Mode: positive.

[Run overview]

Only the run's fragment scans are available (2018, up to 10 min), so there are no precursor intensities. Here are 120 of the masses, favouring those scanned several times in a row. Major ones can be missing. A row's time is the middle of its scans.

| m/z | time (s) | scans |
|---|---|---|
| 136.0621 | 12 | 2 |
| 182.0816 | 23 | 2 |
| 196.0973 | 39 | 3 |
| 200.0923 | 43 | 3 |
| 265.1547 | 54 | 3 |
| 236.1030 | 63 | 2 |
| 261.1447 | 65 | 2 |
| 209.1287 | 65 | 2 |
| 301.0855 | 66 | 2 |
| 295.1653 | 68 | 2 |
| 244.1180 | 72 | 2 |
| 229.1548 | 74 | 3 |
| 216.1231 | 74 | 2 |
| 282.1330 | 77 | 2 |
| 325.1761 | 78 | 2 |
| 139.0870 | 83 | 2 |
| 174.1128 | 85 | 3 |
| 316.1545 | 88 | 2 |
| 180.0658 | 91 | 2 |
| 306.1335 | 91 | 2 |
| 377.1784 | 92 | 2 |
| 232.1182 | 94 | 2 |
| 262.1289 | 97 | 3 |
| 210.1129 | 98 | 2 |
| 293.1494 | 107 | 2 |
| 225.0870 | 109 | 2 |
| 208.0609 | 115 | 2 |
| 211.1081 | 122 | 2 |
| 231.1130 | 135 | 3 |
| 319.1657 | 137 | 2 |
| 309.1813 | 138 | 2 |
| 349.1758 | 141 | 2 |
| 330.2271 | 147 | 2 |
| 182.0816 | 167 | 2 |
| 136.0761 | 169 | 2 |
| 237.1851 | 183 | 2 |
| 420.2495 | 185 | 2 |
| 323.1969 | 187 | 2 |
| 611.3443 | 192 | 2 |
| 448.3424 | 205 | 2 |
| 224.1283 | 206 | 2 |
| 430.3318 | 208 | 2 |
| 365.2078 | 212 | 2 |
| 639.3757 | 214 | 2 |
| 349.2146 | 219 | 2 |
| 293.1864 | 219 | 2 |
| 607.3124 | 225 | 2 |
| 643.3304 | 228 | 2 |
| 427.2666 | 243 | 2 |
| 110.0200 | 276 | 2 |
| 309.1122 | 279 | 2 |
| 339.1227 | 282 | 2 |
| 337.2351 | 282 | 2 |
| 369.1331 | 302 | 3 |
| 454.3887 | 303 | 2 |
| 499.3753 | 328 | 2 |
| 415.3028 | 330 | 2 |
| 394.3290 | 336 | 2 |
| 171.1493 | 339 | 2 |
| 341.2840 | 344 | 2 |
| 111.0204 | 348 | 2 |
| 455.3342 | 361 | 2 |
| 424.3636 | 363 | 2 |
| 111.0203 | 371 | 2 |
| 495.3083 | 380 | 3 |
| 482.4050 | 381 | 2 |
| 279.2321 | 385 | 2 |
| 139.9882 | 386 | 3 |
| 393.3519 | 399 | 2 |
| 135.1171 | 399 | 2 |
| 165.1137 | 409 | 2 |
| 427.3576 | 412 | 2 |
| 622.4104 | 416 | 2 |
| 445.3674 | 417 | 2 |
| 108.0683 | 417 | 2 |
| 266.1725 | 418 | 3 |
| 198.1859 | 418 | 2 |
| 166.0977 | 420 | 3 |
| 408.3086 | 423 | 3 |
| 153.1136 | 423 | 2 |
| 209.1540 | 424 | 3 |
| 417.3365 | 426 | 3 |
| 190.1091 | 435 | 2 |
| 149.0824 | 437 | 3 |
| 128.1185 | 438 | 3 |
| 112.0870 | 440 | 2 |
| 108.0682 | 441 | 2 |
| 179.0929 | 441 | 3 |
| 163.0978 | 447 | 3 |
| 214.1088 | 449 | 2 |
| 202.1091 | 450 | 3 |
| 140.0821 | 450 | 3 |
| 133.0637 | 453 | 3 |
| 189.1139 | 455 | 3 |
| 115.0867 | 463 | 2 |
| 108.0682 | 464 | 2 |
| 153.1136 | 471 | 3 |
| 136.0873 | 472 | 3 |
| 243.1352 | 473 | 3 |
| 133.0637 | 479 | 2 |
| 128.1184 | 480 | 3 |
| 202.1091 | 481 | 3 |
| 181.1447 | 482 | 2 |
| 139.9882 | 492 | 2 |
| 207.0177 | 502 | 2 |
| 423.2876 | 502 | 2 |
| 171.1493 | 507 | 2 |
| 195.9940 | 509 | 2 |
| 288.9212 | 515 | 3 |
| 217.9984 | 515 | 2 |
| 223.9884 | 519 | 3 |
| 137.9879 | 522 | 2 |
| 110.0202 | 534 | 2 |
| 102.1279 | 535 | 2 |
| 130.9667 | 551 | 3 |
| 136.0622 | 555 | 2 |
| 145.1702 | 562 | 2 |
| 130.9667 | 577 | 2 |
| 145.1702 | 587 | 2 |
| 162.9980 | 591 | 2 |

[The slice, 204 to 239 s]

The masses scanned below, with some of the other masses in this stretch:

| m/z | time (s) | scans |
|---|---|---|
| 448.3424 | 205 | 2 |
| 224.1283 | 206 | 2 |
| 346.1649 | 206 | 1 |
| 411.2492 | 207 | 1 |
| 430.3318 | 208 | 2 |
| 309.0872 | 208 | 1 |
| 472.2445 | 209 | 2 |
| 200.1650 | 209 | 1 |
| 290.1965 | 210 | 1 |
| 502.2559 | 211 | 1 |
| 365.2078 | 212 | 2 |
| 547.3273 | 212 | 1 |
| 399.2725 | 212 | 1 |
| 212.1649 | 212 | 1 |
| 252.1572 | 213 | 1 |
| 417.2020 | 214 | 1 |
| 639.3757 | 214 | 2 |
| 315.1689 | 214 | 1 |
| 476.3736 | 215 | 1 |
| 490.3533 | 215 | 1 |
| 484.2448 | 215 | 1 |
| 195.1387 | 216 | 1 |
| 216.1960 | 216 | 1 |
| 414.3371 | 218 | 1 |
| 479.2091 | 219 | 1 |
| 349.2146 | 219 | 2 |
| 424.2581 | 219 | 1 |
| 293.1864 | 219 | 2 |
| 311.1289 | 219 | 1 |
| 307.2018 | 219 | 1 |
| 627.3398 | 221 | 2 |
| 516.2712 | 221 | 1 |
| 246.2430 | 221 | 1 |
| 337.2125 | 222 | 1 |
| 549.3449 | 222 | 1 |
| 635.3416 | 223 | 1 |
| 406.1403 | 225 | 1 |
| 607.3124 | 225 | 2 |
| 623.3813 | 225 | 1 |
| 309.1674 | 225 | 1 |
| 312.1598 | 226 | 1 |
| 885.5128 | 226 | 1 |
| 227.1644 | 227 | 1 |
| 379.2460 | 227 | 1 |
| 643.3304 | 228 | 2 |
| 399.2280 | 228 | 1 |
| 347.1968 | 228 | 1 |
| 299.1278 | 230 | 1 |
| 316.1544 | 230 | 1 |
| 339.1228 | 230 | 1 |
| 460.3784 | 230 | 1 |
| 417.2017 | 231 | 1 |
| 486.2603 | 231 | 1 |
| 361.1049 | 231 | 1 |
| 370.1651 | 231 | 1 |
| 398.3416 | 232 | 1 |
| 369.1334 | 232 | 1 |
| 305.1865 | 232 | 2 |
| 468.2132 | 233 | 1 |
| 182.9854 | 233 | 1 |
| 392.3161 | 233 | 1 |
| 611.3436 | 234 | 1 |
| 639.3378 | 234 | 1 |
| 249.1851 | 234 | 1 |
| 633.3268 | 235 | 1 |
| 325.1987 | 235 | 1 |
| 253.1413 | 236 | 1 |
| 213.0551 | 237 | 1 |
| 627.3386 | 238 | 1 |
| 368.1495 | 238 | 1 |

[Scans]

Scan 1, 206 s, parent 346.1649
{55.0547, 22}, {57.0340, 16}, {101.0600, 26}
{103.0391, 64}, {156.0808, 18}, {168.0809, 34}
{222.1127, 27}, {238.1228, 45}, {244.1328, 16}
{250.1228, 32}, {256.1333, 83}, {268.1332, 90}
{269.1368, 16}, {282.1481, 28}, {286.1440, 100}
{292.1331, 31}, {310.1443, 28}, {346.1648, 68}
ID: C19H24NO5+; most likely C19H23NO5 as [M+H]+. No structure assigned.

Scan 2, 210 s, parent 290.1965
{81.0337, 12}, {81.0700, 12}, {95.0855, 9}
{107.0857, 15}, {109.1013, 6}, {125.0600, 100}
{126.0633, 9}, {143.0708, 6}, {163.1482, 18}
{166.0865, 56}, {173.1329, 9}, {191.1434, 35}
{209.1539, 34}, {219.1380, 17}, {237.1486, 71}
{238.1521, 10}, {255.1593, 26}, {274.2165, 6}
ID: C14H28NO5+; most likely C14H24O5 as [M+NH4]+. No structure assigned.

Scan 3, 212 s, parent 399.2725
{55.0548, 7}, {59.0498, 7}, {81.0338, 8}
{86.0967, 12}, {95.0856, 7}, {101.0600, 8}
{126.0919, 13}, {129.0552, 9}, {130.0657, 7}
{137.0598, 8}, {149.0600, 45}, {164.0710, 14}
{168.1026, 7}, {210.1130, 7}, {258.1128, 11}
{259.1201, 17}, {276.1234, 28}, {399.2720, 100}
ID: Small ions: 129.0552 C6H9O3+, 126.0919 C7H12NO+, 101.0600 C5H9O2+, 86.0967 C5H12N+, 81.0338 C5H5O+.

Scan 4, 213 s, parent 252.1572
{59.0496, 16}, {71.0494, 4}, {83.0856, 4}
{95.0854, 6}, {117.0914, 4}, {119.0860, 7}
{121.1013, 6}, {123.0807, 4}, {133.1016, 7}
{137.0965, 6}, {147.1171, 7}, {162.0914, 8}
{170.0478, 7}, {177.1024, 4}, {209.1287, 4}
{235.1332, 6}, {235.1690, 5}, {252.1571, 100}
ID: C12H23NNaO3+; most likely C12H23NO3 as [M+Na]+. No structure assigned. Likely class: Fatty Acyls. This ion alone may not settle the call.

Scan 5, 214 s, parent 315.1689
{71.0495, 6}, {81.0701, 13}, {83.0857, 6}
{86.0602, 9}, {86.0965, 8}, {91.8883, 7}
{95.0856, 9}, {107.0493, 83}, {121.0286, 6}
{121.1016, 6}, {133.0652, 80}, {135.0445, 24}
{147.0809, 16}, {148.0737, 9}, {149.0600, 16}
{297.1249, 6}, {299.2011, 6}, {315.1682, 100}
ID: Ion formula C16H24N2NaO3+; adduct and structure open. This ion alone may not settle the call.

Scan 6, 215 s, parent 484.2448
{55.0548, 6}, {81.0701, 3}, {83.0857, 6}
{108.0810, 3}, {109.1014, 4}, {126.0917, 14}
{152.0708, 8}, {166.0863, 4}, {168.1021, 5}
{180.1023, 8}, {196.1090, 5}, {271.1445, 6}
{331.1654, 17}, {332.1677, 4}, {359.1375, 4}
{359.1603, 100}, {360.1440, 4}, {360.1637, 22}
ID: Ion formula C26H34N3O6+; adduct and structure open. Likely class: Tetrapyrroles and derivatives.

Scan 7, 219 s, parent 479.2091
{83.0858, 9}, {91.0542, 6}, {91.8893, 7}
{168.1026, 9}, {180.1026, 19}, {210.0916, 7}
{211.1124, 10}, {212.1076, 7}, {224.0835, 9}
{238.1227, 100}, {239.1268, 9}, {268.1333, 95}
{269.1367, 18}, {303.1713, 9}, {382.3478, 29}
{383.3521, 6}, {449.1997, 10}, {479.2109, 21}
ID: C28H32ClN2O3+; most likely C28H31ClN2O3 as [M+H]+. No structure assigned. Likely class: Benzene and substituted derivatives.

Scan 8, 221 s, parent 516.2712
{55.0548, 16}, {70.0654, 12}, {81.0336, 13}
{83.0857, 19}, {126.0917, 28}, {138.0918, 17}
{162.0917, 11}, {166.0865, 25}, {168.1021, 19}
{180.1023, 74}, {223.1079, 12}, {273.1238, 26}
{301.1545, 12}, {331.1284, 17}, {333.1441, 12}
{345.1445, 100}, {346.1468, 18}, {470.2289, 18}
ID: Best ion formula, uncertain: C27H38N3O7+.

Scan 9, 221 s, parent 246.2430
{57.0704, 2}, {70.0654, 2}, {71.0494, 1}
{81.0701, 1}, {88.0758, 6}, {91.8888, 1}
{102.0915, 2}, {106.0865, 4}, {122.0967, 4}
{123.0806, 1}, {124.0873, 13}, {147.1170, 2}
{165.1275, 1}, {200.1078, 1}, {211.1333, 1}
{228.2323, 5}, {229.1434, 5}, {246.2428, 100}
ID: Ion formula C14H32NO2+; adduct and structure open.

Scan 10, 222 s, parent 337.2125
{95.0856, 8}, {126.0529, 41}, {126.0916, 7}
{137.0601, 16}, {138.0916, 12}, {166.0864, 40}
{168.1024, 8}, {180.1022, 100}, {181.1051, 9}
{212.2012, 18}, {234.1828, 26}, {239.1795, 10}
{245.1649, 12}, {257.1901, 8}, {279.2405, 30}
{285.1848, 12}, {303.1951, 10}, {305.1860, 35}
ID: Losses from the precursor: CH4O to 305.1860. Small ions: 168.1024 C9H14NO2+, 138.0916 C8H12NO+, 137.0601 C8H9O2+, 126.0916 C7H12NO+, 95.0856 C7H11+.

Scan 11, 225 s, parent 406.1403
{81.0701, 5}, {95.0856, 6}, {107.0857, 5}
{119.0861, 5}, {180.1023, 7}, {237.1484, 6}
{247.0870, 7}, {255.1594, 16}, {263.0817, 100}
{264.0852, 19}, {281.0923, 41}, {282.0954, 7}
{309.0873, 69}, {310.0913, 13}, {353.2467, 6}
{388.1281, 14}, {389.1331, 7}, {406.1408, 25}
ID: C22H20N3O5+; most likely C22H19N3O5 as [M+H]+. No structure assigned.
Structure candidates for C22H19N3O5 [M+H]+, most likely first: O=C(O)C1CCCN1C(=O)c1cc2c([nH]c3ccccc32)c(-c2ccc(CO)o2)n1 (in silico) (16%); O=C(O)C1CCCN1C(=O)c1cccc(Nc2c(Nc3ccccc3)c(=O)c2=O)c1 (4%); something else (80%)

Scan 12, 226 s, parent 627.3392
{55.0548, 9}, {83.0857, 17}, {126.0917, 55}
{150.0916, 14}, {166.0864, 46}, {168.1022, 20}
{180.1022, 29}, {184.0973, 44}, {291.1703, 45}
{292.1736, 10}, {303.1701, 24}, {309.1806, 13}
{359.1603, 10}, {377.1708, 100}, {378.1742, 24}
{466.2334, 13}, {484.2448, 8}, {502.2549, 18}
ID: C33H47N4O8+; most likely C33H46N4O8 as [M+H]+. No structure assigned. Likely class: Tetrapyrroles and derivatives.

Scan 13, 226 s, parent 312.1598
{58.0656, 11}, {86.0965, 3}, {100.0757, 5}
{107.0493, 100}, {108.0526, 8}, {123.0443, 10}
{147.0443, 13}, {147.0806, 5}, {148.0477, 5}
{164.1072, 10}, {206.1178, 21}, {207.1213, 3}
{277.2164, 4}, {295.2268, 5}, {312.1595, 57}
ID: Ion formula C19H22NO3+; adduct and structure open. May be an in-source fragment.

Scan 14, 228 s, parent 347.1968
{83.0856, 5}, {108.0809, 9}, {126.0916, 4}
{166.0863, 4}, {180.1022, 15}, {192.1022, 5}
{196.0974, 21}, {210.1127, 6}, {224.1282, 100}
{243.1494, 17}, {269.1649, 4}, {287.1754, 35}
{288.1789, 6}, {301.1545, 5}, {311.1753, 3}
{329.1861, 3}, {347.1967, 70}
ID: C19H27N2O4+; most likely C19H26N2O4 as [M+H]+. No structure assigned.

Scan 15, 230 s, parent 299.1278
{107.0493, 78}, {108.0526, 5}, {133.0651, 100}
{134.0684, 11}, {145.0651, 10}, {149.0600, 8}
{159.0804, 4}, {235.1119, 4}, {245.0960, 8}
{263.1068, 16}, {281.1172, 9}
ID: [M+H]+, C18H18O4, c1(CC2C(=O)OCC2Cc2cccc(O)c2)cccc(O)c1, Enterolactone [level 2]. (Furanoid lignans)

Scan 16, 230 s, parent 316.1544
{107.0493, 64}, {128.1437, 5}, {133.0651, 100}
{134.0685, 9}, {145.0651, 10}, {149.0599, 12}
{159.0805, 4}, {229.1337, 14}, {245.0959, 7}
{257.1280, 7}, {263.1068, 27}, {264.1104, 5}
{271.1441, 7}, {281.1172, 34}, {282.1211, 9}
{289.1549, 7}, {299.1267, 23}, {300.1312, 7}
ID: Comes out with scan 15, and the two masses fit one molecule, C18H18O4, as [M+H]+ there and [M+NH4]+ here. So this ion is probably C18H22NO4+.

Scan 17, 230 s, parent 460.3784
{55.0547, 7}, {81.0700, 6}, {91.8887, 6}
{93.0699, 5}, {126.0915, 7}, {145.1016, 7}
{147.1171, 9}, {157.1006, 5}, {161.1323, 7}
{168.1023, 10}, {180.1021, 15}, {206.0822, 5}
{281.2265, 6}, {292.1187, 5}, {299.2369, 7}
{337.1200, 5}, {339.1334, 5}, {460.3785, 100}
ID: Best ion formula, uncertain: C29H50NO3+. Likely class: Steroids and steroid derivatives.

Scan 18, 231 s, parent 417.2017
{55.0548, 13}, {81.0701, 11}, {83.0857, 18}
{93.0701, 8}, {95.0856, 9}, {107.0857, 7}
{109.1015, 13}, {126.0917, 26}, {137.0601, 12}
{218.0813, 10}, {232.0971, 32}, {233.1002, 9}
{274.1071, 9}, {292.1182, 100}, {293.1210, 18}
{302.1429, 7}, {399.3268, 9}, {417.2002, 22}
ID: Tentative formulas, best first: C22H29N2O6+ 0.53. Top candidate: [M+H]+ of C22H28N2O6. Small ions: 137.0601 C8H9O2+, 126.0917 C7H12NO+, 109.1015 C8H13+, 83.0857 C6H11+, 55.0548 C4H7+.

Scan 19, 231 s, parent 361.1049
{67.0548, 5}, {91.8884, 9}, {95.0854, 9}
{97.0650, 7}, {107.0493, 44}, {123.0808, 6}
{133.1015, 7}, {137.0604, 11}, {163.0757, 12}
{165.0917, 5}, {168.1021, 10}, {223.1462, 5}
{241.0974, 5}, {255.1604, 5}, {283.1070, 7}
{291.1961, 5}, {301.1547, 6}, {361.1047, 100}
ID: Likely Demethoxycurcumin, COc1cc(C=CC(=O)CC(=O)C=Cc2ccc(O)cc2)ccc1O (C20H18O5, [M+Na]+). Likely class: Diarylheptanoids. This ion alone may not settle the call.

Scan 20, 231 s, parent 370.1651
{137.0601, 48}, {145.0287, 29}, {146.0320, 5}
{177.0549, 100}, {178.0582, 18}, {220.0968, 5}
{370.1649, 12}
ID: Ion formula C21H24NO5+; adduct and structure open.

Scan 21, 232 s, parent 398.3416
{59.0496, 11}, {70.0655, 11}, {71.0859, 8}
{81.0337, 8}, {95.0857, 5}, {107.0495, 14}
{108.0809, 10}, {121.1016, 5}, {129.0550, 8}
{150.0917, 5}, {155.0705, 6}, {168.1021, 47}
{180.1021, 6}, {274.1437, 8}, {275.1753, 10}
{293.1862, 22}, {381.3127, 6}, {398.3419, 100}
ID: Best ion formula, uncertain: C27H44NO+. This ion alone may not settle the call.

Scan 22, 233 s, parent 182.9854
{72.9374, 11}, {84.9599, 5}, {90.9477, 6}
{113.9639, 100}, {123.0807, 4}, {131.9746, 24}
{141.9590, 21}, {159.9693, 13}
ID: Reads as inorganic or metal-containing ion.

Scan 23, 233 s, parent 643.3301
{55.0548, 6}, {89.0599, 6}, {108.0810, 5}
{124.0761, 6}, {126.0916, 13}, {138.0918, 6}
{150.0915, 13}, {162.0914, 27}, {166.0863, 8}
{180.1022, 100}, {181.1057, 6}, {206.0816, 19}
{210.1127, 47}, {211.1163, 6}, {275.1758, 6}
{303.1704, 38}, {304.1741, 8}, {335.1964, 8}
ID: Best ion formula, uncertain: C28H47N6O11+. The call may need more than this one scan.

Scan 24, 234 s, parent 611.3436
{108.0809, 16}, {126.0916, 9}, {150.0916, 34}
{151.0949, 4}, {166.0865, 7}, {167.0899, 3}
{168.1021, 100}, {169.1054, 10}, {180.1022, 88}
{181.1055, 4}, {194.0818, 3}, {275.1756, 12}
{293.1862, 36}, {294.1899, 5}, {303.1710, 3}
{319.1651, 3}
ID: Best ion formula, uncertain: C33H47N4O7+. Likely class: Tetrapyrroles and derivatives.

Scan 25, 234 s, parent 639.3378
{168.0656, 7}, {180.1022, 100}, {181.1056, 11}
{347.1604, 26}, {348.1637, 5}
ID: C34H47N4O8+; most likely C34H46N4O8 as [M+H]+. No structure assigned. Likely class: Tetrapyrroles and derivatives.

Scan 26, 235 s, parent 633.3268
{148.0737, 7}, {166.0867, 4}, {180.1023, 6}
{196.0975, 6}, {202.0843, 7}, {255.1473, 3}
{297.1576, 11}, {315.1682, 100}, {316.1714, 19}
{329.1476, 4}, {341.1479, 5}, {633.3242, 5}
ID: C33H46N4NaO7+; most likely C33H46N4O7 as [M+Na]+. No structure assigned. Likely class: Tetrapyrroles and derivatives. This ion alone may not settle the call.

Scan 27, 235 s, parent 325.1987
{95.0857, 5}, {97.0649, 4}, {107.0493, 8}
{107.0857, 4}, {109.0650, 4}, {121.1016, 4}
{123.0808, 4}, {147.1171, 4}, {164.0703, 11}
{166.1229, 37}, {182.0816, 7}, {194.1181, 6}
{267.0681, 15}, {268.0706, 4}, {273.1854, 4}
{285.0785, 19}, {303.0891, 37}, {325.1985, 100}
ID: Ion formula C16H30NaO5+; adduct and structure open. This ion alone may not settle the call. Much of the strong signal is not assigned to this ion.

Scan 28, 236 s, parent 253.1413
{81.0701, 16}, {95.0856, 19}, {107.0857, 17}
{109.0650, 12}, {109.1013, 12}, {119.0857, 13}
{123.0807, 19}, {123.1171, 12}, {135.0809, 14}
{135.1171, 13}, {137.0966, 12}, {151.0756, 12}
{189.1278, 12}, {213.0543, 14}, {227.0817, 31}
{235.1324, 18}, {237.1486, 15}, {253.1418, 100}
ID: Best ion formula, uncertain: C12H22NaO4+.

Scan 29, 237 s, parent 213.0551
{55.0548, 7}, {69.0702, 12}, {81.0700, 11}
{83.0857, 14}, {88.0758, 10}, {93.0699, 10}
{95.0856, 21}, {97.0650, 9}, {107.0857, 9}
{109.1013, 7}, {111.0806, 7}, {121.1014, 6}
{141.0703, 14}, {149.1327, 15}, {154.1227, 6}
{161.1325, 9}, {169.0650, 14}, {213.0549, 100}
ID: Ion formula C13H9O3+; adduct and structure open.

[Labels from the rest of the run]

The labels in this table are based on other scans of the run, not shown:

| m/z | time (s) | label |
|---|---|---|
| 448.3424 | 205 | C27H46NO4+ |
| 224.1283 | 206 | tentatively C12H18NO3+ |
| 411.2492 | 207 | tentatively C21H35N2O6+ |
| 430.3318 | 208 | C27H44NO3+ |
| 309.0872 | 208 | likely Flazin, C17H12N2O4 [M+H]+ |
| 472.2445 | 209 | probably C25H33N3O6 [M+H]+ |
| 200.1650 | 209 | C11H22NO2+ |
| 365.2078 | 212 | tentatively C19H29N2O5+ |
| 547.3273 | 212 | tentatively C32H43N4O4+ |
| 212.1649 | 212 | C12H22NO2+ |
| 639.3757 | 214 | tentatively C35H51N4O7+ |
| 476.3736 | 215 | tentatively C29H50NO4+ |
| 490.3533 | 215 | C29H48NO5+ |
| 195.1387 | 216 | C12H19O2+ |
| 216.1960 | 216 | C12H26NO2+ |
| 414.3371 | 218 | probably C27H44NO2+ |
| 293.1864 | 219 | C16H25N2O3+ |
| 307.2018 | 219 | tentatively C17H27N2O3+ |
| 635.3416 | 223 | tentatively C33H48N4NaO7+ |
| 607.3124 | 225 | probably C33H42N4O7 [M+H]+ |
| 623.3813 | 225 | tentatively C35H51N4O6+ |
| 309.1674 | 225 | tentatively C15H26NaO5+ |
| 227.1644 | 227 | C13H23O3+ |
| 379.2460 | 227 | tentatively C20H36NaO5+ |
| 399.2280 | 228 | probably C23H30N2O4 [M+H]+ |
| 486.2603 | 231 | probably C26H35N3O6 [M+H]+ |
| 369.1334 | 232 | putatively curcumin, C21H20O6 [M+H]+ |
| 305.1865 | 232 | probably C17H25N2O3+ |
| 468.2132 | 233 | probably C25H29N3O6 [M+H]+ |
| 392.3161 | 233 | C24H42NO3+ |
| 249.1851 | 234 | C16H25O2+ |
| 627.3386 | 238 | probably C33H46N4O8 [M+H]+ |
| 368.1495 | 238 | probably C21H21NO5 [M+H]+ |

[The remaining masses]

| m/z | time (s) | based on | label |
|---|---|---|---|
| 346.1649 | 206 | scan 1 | probably C19H23NO5 [M+H]+ |
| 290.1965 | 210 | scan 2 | probably C14H24O5 [M+NH4]+ |
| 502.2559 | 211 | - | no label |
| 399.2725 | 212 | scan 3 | no label |
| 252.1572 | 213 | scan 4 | probably C12H23NO3 [M+Na]+ |
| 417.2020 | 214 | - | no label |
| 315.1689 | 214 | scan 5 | probably C16H24N2NaO3+ |
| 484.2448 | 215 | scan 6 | C26H34N3O6+ |
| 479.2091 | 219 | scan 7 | probably C28H31ClN2O3 [M+H]+ |
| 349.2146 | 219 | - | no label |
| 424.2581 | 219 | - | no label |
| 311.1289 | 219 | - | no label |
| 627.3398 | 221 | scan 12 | probably C33H46N4O8 [M+H]+ |
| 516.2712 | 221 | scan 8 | tentatively C27H38N3O7+ |
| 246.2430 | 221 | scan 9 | probably C14H32NO2+ |
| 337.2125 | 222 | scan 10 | no label |
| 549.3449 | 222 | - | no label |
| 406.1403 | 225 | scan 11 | probably C22H19N3O5 [M+H]+ |
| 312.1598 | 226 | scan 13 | C19H22NO3+ |
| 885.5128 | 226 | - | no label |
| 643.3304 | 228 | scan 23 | tentatively C28H47N6O11+ |
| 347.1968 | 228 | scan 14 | probably C19H26N2O4 [M+H]+ |
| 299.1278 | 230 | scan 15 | putatively Enterolactone, C18H18O4 [M+H]+ |
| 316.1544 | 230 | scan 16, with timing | probably [M+NH4]+ of the molecule that gives 299.1278 (putatively Enterolactone) |
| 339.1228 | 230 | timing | probably [M+H]+ of the molecule that gives 361.1049 (likely Demethoxycurcumin) |
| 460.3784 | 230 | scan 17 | tentatively C29H50NO3+ |
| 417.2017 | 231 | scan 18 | no label |
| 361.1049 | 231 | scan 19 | likely Demethoxycurcumin, C20H18O5 [M+Na]+ |
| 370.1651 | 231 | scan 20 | C21H24NO5+ |
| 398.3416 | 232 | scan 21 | tentatively C27H44NO+ |
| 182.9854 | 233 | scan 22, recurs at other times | probably an inorganic or metal-containing ion (perhaps background, or a peak's tail) |
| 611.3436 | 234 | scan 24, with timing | probably [M+H]+ of the molecule that gives 633.3268 (C33H46N4O7) |
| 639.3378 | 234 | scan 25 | probably C34H46N4O8 [M+H]+ |
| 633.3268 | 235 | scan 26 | probably C33H46N4O7 [M+Na]+ |
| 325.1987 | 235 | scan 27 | probably C16H30NaO5+ (the spectrum may be mixed) |
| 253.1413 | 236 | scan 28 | tentatively C12H22NaO4+ |
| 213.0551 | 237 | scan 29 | probably C13H9O3+ |

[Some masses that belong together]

- At 230 s, 2 masses probably come from one molecule, putatively Enterolactone (C18H18O4): 299.1278 [M+H]+ and 316.1544 [M+NH4]+.
- At 231 s, 2 masses probably come from one molecule, likely Demethoxycurcumin (C20H18O5): 361.1049 [M+Na]+ and 339.1228 [M+H]+.
- At 235 s, 2 masses probably come from one molecule, C33H46N4O7: 633.3268 [M+Na]+ and 611.3436 [M+H]+.